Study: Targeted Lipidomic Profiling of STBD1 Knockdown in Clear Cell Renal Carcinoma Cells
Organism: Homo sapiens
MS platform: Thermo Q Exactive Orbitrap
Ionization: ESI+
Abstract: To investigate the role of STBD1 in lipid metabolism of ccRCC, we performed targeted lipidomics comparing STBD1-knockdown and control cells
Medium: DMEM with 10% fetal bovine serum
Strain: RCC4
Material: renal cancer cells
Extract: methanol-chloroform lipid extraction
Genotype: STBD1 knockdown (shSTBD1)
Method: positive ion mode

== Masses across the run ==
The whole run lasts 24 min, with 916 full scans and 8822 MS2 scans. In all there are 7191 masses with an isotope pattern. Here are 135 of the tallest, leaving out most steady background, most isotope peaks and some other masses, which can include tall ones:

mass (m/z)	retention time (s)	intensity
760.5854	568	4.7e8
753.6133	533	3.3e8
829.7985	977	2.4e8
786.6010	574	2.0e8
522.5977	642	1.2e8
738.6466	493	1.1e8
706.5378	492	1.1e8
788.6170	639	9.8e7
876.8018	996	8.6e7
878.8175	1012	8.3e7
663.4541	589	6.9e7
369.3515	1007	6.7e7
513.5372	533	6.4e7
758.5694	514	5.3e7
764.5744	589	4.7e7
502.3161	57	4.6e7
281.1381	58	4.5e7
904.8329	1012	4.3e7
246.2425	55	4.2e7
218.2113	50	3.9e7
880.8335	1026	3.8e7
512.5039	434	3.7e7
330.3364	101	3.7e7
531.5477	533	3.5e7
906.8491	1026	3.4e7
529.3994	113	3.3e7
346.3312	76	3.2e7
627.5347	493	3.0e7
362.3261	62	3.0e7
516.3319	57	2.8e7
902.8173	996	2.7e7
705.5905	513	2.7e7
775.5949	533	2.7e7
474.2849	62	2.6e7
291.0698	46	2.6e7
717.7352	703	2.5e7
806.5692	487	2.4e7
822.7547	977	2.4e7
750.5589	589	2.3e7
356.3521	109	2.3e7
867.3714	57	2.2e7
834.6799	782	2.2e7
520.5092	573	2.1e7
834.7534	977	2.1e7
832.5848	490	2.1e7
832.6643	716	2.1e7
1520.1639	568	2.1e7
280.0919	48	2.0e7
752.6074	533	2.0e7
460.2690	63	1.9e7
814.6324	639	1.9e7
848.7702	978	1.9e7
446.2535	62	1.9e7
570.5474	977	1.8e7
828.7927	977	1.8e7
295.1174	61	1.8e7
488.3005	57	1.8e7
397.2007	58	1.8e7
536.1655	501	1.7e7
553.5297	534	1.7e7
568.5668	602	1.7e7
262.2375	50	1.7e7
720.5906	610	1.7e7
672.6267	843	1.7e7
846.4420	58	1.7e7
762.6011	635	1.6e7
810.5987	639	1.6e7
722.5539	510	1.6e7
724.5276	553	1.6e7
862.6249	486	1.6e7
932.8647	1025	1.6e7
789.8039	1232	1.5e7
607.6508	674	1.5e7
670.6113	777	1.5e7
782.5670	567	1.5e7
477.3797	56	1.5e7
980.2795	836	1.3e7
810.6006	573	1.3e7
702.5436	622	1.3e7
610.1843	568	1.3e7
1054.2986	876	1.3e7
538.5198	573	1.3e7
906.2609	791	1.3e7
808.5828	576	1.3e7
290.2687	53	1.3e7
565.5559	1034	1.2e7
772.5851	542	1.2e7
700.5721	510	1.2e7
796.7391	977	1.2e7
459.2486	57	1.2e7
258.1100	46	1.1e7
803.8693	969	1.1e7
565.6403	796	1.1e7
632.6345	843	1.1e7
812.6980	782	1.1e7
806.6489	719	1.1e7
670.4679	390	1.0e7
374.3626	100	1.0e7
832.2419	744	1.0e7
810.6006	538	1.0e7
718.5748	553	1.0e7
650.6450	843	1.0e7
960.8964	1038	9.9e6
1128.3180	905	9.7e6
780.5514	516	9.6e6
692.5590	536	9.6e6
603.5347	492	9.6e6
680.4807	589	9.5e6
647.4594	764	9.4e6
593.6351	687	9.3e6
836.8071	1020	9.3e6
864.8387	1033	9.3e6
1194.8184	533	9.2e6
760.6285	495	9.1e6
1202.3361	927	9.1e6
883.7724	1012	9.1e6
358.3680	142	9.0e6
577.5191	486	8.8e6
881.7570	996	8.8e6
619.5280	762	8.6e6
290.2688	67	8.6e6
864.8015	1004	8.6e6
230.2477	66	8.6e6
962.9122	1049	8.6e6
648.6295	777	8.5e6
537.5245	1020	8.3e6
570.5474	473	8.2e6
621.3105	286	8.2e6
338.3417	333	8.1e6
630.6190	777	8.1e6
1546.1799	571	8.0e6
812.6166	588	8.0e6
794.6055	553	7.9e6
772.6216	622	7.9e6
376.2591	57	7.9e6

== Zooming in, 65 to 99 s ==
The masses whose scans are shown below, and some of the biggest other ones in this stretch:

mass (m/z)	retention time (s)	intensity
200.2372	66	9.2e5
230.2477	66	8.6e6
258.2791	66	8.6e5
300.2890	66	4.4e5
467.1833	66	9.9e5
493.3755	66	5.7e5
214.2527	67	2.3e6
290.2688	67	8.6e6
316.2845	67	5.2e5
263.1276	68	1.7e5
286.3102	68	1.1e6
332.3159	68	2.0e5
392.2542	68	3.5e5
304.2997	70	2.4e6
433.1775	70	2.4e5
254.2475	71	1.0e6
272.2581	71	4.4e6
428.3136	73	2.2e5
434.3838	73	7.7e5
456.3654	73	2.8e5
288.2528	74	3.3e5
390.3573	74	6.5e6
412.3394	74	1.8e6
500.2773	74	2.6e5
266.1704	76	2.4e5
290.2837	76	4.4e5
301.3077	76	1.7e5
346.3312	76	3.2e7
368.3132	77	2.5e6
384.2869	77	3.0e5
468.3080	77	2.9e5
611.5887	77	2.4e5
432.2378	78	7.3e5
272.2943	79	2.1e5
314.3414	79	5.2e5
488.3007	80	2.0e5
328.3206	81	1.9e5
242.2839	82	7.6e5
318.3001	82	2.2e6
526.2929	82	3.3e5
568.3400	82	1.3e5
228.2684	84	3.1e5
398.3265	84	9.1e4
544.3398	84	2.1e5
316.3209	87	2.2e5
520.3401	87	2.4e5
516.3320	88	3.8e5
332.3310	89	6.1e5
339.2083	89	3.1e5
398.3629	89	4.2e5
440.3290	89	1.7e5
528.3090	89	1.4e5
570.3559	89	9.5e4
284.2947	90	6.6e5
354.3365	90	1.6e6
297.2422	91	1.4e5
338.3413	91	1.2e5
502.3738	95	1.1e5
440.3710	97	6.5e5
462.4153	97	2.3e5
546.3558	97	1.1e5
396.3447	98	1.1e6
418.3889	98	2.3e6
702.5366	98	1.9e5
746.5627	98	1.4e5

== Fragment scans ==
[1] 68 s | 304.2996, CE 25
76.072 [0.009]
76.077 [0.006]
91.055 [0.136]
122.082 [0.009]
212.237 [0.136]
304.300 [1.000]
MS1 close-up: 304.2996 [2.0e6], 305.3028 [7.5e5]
Ion formula C21H38N+; adduct and structure open. Class: Benzene and substituted derivatives.
Annotated peaks: 91.055 C7H7+; 212.237 C14H30N+ (C7H8 lost); 304.300 C21H38N+ precursor

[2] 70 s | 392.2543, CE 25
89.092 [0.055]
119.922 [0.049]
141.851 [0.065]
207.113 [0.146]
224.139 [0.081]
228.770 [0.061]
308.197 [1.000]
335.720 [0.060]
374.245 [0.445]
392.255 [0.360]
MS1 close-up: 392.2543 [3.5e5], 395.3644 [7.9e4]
Likely formula C21H33N3O4 ([M+H]+, ion C21H34N3O4+).

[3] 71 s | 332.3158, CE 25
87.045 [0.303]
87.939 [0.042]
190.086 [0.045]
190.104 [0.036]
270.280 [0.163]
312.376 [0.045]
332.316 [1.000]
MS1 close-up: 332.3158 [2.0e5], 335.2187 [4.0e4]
Best ion formula, uncertain: C19H42NO3+.
Annotated peaks: 87.045 C4H7O2+; 270.280 C17H36NO+ (C2H6O2 lost); 332.316 C19H42NO3+ precursor

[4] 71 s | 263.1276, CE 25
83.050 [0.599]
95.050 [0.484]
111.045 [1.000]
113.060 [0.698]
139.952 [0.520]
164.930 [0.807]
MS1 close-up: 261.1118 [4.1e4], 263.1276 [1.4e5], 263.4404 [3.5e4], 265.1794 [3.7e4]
Best ion formula, uncertain: C15H19O4+.
Annotated peaks: 83.050 C5H7O+; 95.050 C6H7O+; 111.045 C6H7O2+; 113.060 C6H9O2+

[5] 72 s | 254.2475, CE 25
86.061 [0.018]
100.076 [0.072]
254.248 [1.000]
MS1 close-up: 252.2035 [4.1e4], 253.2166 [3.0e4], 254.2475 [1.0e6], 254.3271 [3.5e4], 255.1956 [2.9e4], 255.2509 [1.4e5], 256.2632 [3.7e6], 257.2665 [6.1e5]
Ion formula C16H32NO+; adduct and structure open.
Annotated peaks: 86.061 C4H8NO+; 100.076 C5H10NO+; 254.248 C16H32NO+ precursor

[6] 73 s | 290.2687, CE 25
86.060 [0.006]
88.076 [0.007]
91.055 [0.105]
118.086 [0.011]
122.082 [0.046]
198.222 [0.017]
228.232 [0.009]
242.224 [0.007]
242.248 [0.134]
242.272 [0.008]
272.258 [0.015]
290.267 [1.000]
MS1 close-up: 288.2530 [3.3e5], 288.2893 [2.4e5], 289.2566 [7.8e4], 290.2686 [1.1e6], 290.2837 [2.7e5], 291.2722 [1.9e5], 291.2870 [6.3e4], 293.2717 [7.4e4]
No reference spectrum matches. No formula scored well. By mass alone: 122.082 C4H12NO3+, 118.086 C5H12NO2+, 88.076 C4H10NO+.

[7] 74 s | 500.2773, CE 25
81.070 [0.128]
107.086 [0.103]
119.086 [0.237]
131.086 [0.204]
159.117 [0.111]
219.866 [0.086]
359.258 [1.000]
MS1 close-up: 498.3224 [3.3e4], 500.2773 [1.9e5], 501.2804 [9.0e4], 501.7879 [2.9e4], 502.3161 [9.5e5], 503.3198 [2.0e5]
lysophosphatidylethanolamine; LPE 20:5; C25H42NO7P; [M+H]+.
Annotated peaks: 81.070 C6H9+; 107.086 C8H11+; 119.086 C9H11+; 131.086 C10H11+; 159.117 C12H15+

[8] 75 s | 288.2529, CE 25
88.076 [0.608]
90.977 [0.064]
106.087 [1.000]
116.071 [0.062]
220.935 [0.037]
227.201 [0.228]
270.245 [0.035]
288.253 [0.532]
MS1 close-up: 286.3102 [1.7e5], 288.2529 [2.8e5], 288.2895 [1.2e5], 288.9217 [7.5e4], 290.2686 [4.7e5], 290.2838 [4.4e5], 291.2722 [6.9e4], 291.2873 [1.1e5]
Lauryl diethanolamide, CCCCCCCCCCCC(=O)N(CCO)CCO or a close isomer (C16H33NO3, [M+H]+).
Annotated peaks: 88.076 C4H10NO+; 106.087 C4H12NO2+; 116.071 C5H10NO2+; 227.201 C14H27O2+ (C2H7NO lost); 288.253 C16H34NO3+ precursor
Ranked candidates for C16H33NO3 [M+H]+: Lauryl diethanolamide, CCCCCCCCCCCC(=O)N(CCO)CCO: 16%; none of these: 84%

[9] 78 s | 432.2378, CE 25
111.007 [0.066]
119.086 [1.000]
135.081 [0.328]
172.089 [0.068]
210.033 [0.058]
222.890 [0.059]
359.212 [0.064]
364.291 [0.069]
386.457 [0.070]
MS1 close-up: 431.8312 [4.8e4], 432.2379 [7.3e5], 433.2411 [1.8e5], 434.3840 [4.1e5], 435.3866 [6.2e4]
Best ion formula, uncertain: C24H34NO6+. A better scan would help confirm this.
Annotated peaks: 119.086 C9H11+; 135.081 C9H11O+

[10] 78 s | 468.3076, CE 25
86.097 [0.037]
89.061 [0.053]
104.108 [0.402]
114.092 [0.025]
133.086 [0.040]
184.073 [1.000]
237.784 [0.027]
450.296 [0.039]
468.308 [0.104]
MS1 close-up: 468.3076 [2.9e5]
lysophosphatidylcholine; LPC 14:0; C22H46NO7P; [M+H]+.
Annotated peaks: 89.061 C4H9O2+; 104.108 C5H14NO+; 184.073 C5H15NO4P+; 468.308 C22H47NO7P+ precursor

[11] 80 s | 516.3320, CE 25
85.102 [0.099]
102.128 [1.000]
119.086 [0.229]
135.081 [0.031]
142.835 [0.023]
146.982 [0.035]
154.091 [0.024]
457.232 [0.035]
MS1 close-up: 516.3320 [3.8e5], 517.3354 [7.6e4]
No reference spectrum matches. Formula candidates: C30H46NO6+ 0.79. Assuming C30H46NO6+: assigned ions: 119.086 C9H11+, 102.128 C6H16N+, 85.102 C6H13+.

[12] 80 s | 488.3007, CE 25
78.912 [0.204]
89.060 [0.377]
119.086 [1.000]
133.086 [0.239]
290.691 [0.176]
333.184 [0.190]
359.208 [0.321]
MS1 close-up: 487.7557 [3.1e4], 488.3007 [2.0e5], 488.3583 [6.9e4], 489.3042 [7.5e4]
Ion formula C28H42NO6+; adduct and structure open. A better scan would help confirm this.
Annotated peaks: 119.086 C9H11+

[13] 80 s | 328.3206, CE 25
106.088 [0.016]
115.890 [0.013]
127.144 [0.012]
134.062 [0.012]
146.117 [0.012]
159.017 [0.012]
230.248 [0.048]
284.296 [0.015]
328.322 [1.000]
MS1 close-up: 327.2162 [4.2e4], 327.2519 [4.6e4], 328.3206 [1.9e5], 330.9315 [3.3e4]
Ion formula C20H42NO2+; adduct and structure open.
Annotated peaks: 106.088 C4H12NO2+; 230.248 C14H32NO+ (C6H10O lost); 284.296 C18H38NO+ (C2H4O lost); 328.322 C20H42NO2+ precursor

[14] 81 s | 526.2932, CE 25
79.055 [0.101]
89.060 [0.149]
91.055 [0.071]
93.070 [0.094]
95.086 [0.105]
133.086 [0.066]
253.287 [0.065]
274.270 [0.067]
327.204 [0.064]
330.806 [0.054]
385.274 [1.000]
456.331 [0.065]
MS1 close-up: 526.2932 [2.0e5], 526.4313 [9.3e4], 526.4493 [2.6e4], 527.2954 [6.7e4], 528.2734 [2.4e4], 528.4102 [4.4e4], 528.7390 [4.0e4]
lysophosphatidylethanolamine; LPE 22:6; C27H44NO7P; [M+H]+. Double-bond position and branching are not determined.
Annotated peaks: 79.055 C6H7+; 91.055 C7H7+; 93.070 C7H9+; 95.086 C7H11+

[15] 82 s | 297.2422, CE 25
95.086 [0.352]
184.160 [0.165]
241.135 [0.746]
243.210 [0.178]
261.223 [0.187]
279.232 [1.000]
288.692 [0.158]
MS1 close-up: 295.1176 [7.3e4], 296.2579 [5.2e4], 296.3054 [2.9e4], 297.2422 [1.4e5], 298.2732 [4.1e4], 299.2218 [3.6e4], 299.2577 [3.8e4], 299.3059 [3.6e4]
Likely formula C18H32O3 ([M+H]+, ion C18H33O3+).

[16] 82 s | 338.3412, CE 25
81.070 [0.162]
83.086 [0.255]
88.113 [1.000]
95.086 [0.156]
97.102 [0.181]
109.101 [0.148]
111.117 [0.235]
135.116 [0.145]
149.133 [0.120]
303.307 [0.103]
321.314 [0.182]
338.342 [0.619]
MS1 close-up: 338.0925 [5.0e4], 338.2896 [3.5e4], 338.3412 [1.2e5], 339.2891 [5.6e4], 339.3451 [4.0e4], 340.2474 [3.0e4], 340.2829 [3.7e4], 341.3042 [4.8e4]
Probably FA 22:1 amide, C22H43NO, as [M+H]+.
Annotated peaks: 81.070 C6H9+; 83.086 C6H11+; 88.113 C5H14N+; 95.086 C7H11+; 97.102 C7H13+; 109.101 C8H13+; 111.117 C8H15+; 149.133 C11H17+; 303.307 C22H39+ (H2O + NH3 lost); 338.342 C22H44NO+ precursor

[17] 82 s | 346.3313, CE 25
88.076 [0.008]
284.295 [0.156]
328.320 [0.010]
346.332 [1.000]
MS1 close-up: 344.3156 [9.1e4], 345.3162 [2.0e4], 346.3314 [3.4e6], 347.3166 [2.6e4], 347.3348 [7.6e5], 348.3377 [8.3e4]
Ion formula C20H44NO3+; adduct and structure open. A better scan would help confirm this.

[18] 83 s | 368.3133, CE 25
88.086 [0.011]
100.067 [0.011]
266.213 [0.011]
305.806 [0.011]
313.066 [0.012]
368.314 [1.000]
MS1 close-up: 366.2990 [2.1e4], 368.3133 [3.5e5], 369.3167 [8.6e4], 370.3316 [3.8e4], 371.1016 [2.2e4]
Appears at about the same time as scan 17, and the two masses fit one molecule, C20H43NO3, as [M+H]+ there and [M+Na]+ here. The ion is then C20H43NNaO3+.

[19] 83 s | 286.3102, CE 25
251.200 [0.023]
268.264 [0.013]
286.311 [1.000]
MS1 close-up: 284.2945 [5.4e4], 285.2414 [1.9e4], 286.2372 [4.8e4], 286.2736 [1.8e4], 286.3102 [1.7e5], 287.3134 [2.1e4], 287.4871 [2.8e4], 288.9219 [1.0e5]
Best ion formula, uncertain: C18H40NO+. A better scan would help confirm this.

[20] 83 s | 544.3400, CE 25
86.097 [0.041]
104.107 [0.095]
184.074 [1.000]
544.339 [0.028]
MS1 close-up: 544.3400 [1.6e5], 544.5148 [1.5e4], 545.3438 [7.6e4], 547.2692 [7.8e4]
Fragments are those of a lysophosphatidylcholine. Mass fits LPC 20:4, C28H50NO7P, as [M+H]+.
Annotated peaks: 86.097 C5H12N+; 104.107 C5H14NO+; 184.074 C5H15NO4P+; 544.339 C28H51NO7P+ precursor

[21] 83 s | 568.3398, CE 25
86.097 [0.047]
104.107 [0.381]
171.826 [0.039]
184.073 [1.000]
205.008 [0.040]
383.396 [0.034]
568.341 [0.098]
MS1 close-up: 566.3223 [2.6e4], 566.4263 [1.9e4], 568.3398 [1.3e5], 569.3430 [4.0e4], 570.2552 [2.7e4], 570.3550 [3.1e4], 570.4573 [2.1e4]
Fragments are those of a lysophosphatidylcholine. Mass fits LPC 22:6, C30H50NO7P, as [M+H]+.
Annotated peaks: 86.097 C5H12N+; 104.107 C5H14NO+; 184.073 C5H15NO4P+; 568.341 C30H51NO7P+ precursor

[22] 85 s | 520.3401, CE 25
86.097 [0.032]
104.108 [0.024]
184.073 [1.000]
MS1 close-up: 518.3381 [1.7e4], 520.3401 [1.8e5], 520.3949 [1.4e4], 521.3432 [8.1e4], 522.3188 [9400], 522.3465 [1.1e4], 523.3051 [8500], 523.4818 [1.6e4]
Lipid: LPC 18:2 (C26H50NO7P, [M+H]+). Double-bond position and branching are not determined.
Annotated peaks: 184.073 C5H15NO4P+

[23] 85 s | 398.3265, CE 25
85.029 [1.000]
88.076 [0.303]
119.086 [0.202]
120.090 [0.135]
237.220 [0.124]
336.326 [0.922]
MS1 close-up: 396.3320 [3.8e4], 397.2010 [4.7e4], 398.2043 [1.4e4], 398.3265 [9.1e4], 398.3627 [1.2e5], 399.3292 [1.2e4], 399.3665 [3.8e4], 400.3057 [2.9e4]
Ion formula C23H44NO4+; adduct and structure open.
Annotated peaks: 85.029 C4H5O2+; 88.076 C4H10NO+; 119.086 C9H11+

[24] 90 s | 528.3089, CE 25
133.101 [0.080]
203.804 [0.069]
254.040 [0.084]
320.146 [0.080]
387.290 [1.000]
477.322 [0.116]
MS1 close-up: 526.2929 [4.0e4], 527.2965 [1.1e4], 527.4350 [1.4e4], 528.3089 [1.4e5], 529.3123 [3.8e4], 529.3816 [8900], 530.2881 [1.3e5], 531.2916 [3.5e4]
lysophosphatidylethanolamine; LPE 22:5; C27H46NO7P; [M+H]+.
Annotated peaks: 133.101 C10H13+

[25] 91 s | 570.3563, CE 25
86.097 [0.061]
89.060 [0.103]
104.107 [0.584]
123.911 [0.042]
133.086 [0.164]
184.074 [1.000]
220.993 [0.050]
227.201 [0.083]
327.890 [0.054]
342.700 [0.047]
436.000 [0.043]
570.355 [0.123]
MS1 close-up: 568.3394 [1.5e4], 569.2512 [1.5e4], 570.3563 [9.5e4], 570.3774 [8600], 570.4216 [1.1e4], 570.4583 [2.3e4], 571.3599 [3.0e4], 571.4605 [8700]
lysophosphatidylcholine; LPC 22:5; C30H52NO7P; [M+H]+.
Annotated peaks: 86.097 C5H12N+; 104.107 C5H14NO+; 184.074 C5H15NO4P+; 227.201 C14H27O2+; 570.355 C30H53NO7P+ precursor

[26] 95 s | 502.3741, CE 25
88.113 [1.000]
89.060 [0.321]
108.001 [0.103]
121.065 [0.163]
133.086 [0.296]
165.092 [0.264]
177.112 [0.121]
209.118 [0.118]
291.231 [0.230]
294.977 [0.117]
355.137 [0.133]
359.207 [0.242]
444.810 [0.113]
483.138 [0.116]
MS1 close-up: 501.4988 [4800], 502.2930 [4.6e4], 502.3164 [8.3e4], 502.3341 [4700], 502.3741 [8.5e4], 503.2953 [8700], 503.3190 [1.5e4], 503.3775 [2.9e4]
Ion formula C27H52NO7+; adduct and structure open.
Annotated peaks: 121.065 C8H9O+; 165.092 C10H13O2+; 209.118 C12H17O3+

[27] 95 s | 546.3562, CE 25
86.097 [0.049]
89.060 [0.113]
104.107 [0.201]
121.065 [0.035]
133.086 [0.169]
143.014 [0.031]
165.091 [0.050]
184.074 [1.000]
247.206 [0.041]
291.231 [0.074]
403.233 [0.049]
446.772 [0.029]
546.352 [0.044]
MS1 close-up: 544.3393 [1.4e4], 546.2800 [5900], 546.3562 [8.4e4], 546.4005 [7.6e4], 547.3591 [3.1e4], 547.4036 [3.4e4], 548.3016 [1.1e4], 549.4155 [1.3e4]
[M+H]+ of LPC 20:3, C28H52NO7P (rule-based lipid annotation).
Annotated peaks: 86.097 C5H12N+; 104.107 C5H14NO+; 165.091 C10H13O2+; 184.074 C5H15NO4P+; 247.206 C17H27O+; 546.352 C28H53NO7P+ precursor

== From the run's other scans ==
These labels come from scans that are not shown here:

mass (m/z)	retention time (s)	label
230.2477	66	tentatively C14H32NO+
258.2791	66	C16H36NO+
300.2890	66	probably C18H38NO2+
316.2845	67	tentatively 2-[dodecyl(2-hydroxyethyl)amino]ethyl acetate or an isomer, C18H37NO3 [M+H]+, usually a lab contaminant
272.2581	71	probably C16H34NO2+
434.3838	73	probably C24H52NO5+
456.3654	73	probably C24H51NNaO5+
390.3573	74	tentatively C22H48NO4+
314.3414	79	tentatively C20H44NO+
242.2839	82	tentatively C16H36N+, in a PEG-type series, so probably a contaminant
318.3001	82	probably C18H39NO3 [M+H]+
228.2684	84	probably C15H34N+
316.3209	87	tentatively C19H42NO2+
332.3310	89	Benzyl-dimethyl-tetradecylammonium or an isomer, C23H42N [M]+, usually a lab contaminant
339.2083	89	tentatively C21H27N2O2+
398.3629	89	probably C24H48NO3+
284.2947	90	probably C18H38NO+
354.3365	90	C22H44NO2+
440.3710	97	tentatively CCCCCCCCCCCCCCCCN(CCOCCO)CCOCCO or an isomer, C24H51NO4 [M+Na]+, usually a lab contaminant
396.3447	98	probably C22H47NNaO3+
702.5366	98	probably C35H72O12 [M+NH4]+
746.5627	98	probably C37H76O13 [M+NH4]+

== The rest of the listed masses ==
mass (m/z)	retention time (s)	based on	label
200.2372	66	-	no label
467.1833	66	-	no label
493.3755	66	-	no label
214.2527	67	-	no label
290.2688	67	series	probably an ethoxylated polymer, one of a series with steps of C2H4O
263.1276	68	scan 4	tentatively C15H19O4+
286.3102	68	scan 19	tentatively C18H40NO+, in a PEG-type series, so probably a contaminant
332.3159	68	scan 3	tentatively C19H42NO3+
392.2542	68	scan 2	probably C21H33N3O4 [M+H]+
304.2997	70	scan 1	C21H38N+
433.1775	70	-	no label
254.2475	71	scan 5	C16H32NO+
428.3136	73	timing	probably [M+K]+ of the molecule that gives 390.3573 (tentatively C22H47NO4)
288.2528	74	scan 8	Lauryl diethanolamide or an isomer, C16H33NO3 [M+H]+, usually a lab contaminant
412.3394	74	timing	probably [M+Na]+ of the molecule that gives 390.3573 (tentatively C22H47NO4)
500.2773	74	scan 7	LPE 20:5, C25H42NO7P [M+H]+
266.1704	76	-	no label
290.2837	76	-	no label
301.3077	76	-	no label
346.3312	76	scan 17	probably C20H44NO3+, which with 368.3132 and 384.2869 fits [M+H]+ of C20H43NO3
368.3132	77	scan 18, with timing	probably [M+Na]+ of the molecule that gives 346.3312 (C20H43NO3)
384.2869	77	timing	probably [M+K]+ of the molecule that gives 346.3312 (C20H43NO3)
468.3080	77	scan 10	LPC 14:0, C22H46NO7P [M+H]+
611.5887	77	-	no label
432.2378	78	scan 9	tentatively C24H34NO6+
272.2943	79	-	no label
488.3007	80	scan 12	probably C28H42NO6+
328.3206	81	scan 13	C20H42NO2+
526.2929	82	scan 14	LPE 22:6, C27H44NO7P [M+H]+
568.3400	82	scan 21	LPC 22:6, C30H50NO7P [M+H]+
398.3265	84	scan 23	C23H44NO4+
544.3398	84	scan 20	LPC 20:4, C28H50NO7P [M+H]+
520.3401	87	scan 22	LPC 18:2, C26H50NO7P [M+H]+
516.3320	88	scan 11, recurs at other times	no label (perhaps background, or a peak's tail)
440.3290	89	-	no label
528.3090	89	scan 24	LPE 22:5, C27H46NO7P [M+H]+
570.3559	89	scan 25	LPC 22:5, C30H52NO7P [M+H]+
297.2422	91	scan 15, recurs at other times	probably C18H32O3 [M+H]+ (perhaps background, or a peak's tail)
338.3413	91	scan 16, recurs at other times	likely FA 22:1 amide, C22H43NO [M+H]+, usually a lab contaminant (perhaps background, or a peak's tail)
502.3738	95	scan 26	C27H52NO7+
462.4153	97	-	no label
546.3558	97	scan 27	LPC 20:3, C28H52NO7P [M+H]+
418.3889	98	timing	probably [M+H]+ of the molecule that gives 440.3710 (tentatively CCCCCCCCCCCCCCCCN(CCOCCO)CCOCCO or an isomer), usually a lab contaminant

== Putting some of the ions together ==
- At 74 s, 3 masses probably come from one molecule, C22H47NO4: 390.3573 [M+H]+, 412.3394 [M+Na]+ and 428.3136 [M+K]+.
- At 76 s, 3 masses probably come from one molecule, C20H43NO3: 346.3312 [M+H]+, 368.3132 [M+Na]+ and 384.2869 [M+K]+.
- At 97 s, 2 masses probably come from one molecule, tentatively CCCCCCCCCCCCCCCCN(CCOCCO)CCOCCO or an isomer (C24H51NO4), usually a lab contaminant: 440.3710 [M+Na]+ and 418.3889 [M+H]+.